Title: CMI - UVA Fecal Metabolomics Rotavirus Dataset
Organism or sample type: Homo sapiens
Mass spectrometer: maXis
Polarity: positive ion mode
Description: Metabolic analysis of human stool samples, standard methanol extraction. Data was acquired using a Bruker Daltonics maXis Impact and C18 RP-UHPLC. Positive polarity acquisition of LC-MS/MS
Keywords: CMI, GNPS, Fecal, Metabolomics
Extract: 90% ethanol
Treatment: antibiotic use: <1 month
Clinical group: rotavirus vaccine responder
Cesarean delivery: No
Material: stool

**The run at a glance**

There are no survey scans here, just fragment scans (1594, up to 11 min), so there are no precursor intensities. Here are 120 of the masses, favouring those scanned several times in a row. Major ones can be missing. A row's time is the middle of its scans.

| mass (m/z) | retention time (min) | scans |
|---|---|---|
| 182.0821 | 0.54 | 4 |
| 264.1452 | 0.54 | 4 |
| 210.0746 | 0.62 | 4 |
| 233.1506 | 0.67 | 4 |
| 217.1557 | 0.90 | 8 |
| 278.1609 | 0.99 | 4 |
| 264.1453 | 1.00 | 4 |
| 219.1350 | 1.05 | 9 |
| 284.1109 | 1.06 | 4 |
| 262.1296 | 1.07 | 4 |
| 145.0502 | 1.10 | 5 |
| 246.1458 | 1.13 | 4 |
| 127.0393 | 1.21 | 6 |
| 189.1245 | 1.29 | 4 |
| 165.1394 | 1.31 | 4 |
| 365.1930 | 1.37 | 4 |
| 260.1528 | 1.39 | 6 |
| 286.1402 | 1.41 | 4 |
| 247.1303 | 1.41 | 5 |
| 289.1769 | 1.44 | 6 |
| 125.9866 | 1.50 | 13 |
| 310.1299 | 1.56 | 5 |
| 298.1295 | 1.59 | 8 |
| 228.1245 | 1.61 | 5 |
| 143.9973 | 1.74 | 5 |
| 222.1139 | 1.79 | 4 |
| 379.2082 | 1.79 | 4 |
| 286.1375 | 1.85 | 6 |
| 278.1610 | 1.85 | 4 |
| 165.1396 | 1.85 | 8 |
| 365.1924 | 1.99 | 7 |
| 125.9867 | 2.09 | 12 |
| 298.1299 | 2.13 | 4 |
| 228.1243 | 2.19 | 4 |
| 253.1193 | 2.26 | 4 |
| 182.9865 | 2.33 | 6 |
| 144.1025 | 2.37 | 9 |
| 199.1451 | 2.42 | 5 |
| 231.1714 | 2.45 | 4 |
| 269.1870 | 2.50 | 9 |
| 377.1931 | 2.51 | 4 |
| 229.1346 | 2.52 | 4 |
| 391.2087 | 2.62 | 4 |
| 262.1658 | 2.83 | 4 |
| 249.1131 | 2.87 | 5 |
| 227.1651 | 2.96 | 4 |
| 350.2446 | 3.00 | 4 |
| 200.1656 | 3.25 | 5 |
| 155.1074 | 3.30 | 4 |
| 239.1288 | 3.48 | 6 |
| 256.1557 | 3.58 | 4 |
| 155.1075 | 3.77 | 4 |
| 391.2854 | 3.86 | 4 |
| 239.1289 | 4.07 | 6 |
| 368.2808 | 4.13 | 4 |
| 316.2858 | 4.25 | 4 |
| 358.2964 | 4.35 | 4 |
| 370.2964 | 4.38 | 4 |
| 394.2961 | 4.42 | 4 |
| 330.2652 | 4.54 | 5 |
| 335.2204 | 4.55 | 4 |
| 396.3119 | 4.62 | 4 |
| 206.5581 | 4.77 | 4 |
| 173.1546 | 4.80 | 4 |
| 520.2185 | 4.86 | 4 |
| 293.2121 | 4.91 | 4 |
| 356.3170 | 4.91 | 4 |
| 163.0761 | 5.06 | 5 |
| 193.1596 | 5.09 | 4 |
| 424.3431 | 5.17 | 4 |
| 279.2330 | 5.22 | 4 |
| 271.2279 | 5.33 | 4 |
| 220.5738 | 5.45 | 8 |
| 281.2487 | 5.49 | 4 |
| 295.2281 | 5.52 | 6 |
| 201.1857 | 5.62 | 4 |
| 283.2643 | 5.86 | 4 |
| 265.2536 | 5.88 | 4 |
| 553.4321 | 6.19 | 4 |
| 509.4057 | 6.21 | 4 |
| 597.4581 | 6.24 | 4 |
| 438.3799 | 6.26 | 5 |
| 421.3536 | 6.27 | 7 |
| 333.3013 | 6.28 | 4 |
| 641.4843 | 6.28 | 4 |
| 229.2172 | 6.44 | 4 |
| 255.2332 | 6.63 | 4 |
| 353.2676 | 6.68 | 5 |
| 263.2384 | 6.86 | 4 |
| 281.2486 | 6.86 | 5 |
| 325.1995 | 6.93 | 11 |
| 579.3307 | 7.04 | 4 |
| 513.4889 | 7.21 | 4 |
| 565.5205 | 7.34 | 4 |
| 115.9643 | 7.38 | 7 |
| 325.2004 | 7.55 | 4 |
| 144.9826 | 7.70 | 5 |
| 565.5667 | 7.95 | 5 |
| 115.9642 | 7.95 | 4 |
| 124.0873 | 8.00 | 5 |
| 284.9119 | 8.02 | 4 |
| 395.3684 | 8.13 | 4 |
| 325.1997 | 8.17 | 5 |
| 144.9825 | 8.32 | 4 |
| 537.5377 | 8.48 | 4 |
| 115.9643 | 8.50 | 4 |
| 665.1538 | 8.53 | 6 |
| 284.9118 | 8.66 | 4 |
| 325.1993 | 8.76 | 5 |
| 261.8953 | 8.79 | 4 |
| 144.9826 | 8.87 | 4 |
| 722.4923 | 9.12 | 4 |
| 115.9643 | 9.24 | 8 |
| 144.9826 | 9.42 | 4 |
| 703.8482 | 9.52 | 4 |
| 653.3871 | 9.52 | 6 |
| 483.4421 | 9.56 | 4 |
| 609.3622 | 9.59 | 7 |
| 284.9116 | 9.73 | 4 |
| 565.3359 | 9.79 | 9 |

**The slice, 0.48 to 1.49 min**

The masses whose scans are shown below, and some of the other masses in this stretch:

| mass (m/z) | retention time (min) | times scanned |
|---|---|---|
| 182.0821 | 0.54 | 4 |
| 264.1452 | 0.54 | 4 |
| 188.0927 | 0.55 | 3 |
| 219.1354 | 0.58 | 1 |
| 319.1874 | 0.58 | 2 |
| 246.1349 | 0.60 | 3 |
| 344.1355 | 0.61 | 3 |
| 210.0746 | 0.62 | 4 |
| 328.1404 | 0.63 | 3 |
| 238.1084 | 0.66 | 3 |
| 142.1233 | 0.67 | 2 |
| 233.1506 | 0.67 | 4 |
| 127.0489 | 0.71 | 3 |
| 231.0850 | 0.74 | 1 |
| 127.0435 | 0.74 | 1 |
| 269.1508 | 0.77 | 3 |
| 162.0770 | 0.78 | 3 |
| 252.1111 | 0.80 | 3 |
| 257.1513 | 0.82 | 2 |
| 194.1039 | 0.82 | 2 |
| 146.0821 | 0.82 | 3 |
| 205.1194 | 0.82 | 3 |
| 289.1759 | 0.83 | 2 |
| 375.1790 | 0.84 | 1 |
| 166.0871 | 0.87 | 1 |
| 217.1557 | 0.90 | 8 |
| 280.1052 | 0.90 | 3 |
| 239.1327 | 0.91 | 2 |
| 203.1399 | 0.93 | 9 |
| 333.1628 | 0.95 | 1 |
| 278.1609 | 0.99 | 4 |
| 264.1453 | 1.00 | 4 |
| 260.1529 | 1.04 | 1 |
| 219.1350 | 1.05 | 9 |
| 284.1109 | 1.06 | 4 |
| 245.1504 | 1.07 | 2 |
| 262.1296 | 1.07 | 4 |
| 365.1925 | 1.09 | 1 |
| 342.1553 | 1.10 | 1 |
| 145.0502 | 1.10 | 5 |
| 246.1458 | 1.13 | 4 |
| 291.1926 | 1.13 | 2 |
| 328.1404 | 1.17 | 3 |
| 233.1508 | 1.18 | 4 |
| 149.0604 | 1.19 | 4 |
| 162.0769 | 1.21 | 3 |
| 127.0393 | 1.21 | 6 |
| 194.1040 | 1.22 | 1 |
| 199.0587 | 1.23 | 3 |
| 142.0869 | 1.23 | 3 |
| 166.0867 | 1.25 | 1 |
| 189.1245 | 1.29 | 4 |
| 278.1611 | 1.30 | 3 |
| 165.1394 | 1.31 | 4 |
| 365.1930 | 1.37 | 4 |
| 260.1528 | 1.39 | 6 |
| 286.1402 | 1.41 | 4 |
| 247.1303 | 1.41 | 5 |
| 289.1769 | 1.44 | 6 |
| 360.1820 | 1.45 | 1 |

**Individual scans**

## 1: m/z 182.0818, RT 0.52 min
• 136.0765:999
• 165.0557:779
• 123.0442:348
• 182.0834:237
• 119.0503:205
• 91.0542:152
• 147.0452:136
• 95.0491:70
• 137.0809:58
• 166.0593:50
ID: Composition C9H12NO3+; not identified further.
Assigned peaks:
  m/z 91.0542 C7H7+
  m/z 95.0491 C6H7O+
  m/z 119.0503 C8H7O+
  m/z 123.0442 C7H7O2+
  m/z 136.0765 C8H10NO+
  m/z 147.0452 C9H7O2+
  m/z 165.0557 C9H9O3+
  m/z 182.0834 precursor

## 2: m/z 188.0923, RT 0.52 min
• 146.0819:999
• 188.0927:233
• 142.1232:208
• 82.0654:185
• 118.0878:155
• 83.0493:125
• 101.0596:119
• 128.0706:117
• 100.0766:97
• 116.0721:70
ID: Composition C8H14NO4+; not identified further.
Assigned peaks:
  m/z 82.0654 C5H8N+
  m/z 83.0493 C5H7O+
  m/z 100.0766 C5H10NO+
  m/z 101.0596 C5H9O2+
  m/z 128.0706 C6H10NO2+
  m/z 146.0819 C6H12NO3+
  m/z 188.0927 precursor

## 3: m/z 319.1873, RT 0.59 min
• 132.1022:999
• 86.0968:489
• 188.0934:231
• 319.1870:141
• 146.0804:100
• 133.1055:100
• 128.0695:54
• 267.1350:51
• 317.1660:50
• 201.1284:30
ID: Low-mass fragments fit 132.1022 C6H14NO2+, 86.0968 C5H12N+. Formula candidates: C14H27N2O6+ 0.13. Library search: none.

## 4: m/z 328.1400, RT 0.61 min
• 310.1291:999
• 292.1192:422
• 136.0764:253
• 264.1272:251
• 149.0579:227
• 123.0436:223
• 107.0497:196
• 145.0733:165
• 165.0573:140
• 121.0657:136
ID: C15H22NO7+; most likely C15H21NO7 as [M+H]+. No structure assigned.
Assigned peaks:
  m/z 107.0497 C7H7O+
  m/z 121.0657 C8H9O+
  m/z 123.0436 C7H7O2+
  m/z 136.0764 C8H10NO+
  m/z 165.0573 C12H7N+•
  m/z 292.1192 C15H18NO5+
  m/z 310.1291 C15H20NO6+

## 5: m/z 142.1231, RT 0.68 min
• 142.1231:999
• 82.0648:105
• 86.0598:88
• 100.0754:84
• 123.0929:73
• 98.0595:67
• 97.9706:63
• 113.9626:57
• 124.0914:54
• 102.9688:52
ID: Composition C8H16NO+; not identified further.

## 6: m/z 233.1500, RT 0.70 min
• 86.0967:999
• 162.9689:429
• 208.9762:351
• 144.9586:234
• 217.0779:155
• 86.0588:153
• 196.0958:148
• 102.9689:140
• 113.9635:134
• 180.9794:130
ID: Tentative composition C10H21N2O4+.

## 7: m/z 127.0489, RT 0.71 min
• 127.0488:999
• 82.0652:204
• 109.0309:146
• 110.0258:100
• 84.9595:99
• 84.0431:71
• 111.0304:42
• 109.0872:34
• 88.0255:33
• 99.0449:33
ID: Mass differences fit HNCO to 84.0431. Formula: undetermined. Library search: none.

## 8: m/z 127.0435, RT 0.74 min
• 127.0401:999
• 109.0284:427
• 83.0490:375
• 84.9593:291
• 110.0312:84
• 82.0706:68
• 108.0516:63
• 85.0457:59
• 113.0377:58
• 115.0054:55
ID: Formula: undetermined. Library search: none.

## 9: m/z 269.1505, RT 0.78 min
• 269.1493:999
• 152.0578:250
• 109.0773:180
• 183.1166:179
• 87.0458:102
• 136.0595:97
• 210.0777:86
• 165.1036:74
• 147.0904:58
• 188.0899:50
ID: Tentative composition C13H21N2O4+. Another ion of the same compound would help confirm this.

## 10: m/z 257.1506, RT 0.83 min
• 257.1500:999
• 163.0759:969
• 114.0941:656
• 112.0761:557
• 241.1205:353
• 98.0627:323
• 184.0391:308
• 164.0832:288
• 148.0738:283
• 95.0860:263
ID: Tentative composition C12H21N2O4+. This scan alone may not settle the call.

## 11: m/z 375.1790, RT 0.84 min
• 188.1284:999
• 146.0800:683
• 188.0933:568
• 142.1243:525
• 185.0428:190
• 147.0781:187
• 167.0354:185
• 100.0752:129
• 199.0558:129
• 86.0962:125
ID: Possibly a dimer of the ion at 188.0933. Low-mass fragments fit 86.0962 C5H12N+. Formula: undetermined. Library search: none.

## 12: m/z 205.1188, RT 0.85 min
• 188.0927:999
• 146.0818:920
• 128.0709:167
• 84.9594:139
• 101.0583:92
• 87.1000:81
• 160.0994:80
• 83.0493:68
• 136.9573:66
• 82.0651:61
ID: C8H17N2O4+; most likely C8H13NO4 as [M+NH4]+. No structure assigned.
Assigned peaks:
  m/z 82.0651 C5H8N+
  m/z 83.0493 C5H7O+
  m/z 128.0709 C6H10NO2+
  m/z 146.0818 C6H12NO3+
  m/z 188.0927 C8H14NO4+

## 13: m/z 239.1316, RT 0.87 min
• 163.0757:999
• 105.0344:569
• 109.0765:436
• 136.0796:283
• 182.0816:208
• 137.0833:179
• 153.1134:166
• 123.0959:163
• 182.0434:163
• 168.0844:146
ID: Low-mass fragments fit 153.1134 C7H13N4+, 109.0765 C6H9N2+. Formula: undetermined. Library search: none.

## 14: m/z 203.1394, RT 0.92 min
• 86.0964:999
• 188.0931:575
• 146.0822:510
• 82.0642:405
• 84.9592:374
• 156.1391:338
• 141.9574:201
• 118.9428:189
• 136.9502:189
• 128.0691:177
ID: Tentative composition C9H19N2O3+.

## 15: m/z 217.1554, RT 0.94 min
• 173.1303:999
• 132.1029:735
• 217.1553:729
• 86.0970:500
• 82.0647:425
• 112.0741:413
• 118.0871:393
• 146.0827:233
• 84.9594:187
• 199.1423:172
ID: Tentative composition C10H21N2O3+.

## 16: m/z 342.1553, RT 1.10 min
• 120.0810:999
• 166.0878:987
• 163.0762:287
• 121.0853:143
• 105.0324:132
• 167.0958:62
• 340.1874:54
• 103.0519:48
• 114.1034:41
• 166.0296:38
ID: Tentative composition C16H24NO7+. This spectrum alone may not be enough to confirm it.
Assigned peaks:
  m/z 163.0762 C10H11O2+

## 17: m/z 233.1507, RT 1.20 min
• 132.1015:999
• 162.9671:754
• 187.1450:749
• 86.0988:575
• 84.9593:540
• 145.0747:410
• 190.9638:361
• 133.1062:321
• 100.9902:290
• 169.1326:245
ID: Tentative composition C10H21N2O4+.

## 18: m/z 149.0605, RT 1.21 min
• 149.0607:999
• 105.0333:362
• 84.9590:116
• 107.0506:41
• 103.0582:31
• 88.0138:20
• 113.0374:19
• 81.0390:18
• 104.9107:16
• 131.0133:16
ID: C9H9O2+; most likely C9H8O2 as [M+H]+. No structure assigned.
Candidates for C9H8O2 [M+H]+, with the chance of each:
  0.09 Vinyl benzoate, C=COC(=O)c1ccccc1
  0.08 Cinnamic acid, O=C(O)C=Cc1ccccc1
  0.83 other
Assigned peaks:
  m/z 105.0333 C7H5O+
  m/z 149.0607 precursor

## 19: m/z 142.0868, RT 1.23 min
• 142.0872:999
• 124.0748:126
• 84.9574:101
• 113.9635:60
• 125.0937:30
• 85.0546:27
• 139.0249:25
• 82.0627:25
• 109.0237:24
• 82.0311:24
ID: Composition C7H12NO2+; not identified further.

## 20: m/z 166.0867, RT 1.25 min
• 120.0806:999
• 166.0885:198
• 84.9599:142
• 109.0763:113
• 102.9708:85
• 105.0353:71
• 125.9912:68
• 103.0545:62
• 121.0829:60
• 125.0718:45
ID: Composition C9H12NO2+; not identified further.
Candidates for C9H8O2 [M+NH4]+, with the chance of each:
  0.26 Cinnamic acid, O=C(O)C=Cc1ccccc1
  0.74 other
Assigned peaks:
  m/z 103.0545 C8H7+
  m/z 120.0806 C8H10N+
  m/z 166.0885 precursor

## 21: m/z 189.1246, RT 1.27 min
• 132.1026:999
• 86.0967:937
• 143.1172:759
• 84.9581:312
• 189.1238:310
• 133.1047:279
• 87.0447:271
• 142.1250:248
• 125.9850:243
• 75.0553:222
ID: C8H17N2O3+; most likely C8H16N2O3 as [M+H]+. No structure assigned. Class: Carboxylic acids and derivatives.
Candidates for C8H16N2O3 [M+H]+, with the chance of each:
  0.35 Gly-Leu, CC(C)CC(NC(=O)CN)C(=O)O
  0.11 Gly-Ile, CCC(C)C(NC(=O)CN)C(=O)O
  0.03 H-Gly-NLE-OH, CCCCC(NC(=O)CN)C(=O)O
  0.51 other
Assigned peaks:
  m/z 75.0553 C2H7N2O+
  m/z 86.0967 C5H12N+
  m/z 87.0447 C4H7O2+
  m/z 132.1026 C6H14NO2+
  m/z 143.1172 C7H15N2O+
  m/z 189.1238 precursor

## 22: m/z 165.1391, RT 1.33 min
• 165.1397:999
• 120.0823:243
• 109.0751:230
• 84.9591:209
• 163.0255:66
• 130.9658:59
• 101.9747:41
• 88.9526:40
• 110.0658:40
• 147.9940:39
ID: Tentative composition C10H17N2+. This spectrum alone may not be enough to confirm it.

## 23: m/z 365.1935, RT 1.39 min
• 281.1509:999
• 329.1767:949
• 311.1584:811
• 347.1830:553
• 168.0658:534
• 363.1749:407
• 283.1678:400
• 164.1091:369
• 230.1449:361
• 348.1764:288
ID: Tentative composition C15H29N2O8+.

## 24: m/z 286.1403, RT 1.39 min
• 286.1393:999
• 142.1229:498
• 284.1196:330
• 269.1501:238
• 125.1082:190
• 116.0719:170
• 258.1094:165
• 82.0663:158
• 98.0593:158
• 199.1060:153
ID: Mass differences fit C2H4 to 258.1094. Low-mass fragments fit 142.1229 C8H16NO+, 125.1082 C7H13N2+. Formula: undetermined. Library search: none.

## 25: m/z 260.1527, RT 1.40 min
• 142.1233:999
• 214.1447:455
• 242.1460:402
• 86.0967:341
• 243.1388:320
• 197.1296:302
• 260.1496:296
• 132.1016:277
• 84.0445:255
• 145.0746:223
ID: Tentative composition C12H22NO5+.
Assigned peaks:
  m/z 84.0445 C4H6NO+
  m/z 86.0967 C5H12N+
  m/z 132.1016 C6H14NO2+
  m/z 142.1233 C8H16NO+
  m/z 214.1447 C11H20NO3+
  m/z 260.1496 precursor

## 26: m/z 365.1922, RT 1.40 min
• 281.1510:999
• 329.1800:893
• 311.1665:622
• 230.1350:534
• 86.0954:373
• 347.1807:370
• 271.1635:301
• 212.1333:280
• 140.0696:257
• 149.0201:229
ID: Tentative composition C15H29N2O8+. This scan alone may not settle the call.

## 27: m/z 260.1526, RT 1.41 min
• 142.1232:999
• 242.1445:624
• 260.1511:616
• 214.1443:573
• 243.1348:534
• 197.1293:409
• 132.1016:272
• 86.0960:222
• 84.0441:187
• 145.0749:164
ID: Low-mass fragments fit 142.1232 C8H16NO+, 86.0960 C5H12N+, 84.0441 C4H6NO+. Formula: undetermined. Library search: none.

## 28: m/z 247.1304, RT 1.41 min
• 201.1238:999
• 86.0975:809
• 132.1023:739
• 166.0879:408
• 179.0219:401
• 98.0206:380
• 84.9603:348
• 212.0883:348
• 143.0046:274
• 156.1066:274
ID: C10H19N2O5+; most likely C10H18N2O5 as [M+H]+. No structure assigned.

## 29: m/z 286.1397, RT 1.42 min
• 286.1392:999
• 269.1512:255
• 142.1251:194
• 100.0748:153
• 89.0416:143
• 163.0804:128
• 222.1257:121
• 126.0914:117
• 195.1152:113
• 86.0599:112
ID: Low-mass fragments fit 86.0599 C4H8NO+. Formula: undetermined. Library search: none.

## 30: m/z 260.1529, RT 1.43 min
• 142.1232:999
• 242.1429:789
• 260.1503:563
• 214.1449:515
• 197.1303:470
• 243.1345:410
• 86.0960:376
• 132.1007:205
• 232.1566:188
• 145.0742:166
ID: Tentative composition C12H22NO5+.

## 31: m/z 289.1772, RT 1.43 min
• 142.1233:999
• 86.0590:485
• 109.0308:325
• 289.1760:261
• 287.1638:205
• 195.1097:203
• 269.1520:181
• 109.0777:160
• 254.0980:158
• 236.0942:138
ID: Tentative composition C13H25N2O5+. This scan alone may not settle the call.

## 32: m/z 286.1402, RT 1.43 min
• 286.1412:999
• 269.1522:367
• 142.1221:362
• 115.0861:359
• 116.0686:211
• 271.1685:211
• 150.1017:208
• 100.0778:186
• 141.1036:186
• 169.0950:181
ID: Low-mass fragments fit 115.0861 C5H11N2O+. Formula: undetermined. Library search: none.

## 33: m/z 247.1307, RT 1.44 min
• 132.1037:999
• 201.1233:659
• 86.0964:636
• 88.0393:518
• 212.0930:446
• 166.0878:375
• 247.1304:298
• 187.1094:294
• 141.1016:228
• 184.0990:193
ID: C10H19N2O5+; most likely C10H18N2O5 as [M+H]+. No structure assigned.

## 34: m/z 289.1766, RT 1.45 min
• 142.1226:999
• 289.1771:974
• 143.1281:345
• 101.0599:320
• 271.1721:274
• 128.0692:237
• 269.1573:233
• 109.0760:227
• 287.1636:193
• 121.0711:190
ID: Tentative composition C13H25N2O5+. This scan alone may not settle the call.

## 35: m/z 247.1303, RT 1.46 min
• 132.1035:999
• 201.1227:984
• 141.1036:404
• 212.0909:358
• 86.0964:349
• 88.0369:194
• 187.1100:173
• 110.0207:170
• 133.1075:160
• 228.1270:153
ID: Composition C10H19N2O5+; not identified further.

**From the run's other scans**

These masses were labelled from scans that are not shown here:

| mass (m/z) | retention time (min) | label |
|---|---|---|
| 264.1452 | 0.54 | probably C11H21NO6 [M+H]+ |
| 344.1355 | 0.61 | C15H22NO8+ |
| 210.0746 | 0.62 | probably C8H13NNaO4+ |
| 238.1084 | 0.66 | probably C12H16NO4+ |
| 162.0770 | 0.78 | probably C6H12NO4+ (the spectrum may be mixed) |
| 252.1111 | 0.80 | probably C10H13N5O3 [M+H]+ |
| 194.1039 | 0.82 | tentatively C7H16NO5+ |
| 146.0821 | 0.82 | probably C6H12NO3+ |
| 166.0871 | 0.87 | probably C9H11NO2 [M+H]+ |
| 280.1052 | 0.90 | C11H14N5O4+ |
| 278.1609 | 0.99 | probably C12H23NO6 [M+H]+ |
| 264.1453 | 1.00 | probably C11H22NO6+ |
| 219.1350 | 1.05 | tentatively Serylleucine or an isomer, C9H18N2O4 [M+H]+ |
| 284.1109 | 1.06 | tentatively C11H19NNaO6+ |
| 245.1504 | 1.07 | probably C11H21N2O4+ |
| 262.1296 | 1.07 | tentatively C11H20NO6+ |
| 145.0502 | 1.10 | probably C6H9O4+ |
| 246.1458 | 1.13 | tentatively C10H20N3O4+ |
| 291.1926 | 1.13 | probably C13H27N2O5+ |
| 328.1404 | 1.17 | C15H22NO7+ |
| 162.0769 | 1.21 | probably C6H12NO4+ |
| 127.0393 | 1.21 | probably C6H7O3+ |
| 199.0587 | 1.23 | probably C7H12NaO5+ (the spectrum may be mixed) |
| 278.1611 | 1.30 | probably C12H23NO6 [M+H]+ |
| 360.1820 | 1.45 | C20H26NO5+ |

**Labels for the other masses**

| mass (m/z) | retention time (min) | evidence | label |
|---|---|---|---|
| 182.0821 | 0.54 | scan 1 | C9H12NO3+ |
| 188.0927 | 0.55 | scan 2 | C8H14NO4+ |
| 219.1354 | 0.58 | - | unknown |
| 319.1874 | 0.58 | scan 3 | unknown |
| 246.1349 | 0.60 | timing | probably [M+H-H2O]+ of the molecule that gives 264.1452 (C11H21NO6) |
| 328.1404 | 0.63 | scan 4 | probably C15H21NO7 [M+H]+ |
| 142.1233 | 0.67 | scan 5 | probably C8H16NO+ |
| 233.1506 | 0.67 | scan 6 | tentatively C10H21N2O4+ |
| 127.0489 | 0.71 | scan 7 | unknown |
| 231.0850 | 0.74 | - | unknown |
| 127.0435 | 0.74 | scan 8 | unknown |
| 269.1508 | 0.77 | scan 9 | tentatively C13H21N2O4+ |
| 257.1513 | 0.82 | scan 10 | tentatively C12H21N2O4+ |
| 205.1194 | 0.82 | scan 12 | probably C8H13NO4 [M+NH4]+ |
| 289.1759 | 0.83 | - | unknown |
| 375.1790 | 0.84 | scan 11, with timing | probably [2M+H]+ of the molecule that gives 205.1194 (C8H13NO4) |
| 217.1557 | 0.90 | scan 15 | tentatively C10H21N2O3+ |
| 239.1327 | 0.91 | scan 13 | unknown |
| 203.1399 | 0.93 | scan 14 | tentatively C9H19N2O3+ |
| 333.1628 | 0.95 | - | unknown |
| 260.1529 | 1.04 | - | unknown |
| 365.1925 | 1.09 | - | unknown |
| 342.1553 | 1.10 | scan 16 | tentatively C16H24NO7+ |
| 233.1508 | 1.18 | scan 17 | tentatively C10H21N2O4+ |
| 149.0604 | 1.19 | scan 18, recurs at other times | probably C9H8O2 [M+H]+ (perhaps background, or a peak's tail) |
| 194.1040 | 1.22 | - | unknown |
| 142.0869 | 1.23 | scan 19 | probably C7H12NO2+ |
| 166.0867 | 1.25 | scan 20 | C9H12NO2+ |
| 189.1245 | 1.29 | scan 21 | probably C8H16N2O3 [M+H]+ |
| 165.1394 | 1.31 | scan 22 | tentatively C10H17N2+ |
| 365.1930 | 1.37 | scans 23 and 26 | tentatively C15H29N2O8+ |
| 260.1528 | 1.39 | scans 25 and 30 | tentatively C12H22NO5+ |
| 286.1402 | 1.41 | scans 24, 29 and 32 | unknown |
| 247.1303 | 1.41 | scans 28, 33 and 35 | probably C10H18N2O5 [M+H]+ |
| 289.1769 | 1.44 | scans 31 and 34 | tentatively C13H25N2O5+ |

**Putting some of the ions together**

- At 0.54 min, 2 masses probably come from one molecule, C11H21NO6: 264.1452 [M+H]+ and 246.1349 [M+H-H2O]+.
- At 0.82 min, 2 masses probably come from one molecule, C8H13NO4: 205.1194 [M+NH4]+ and 375.1790 [2M+H]+.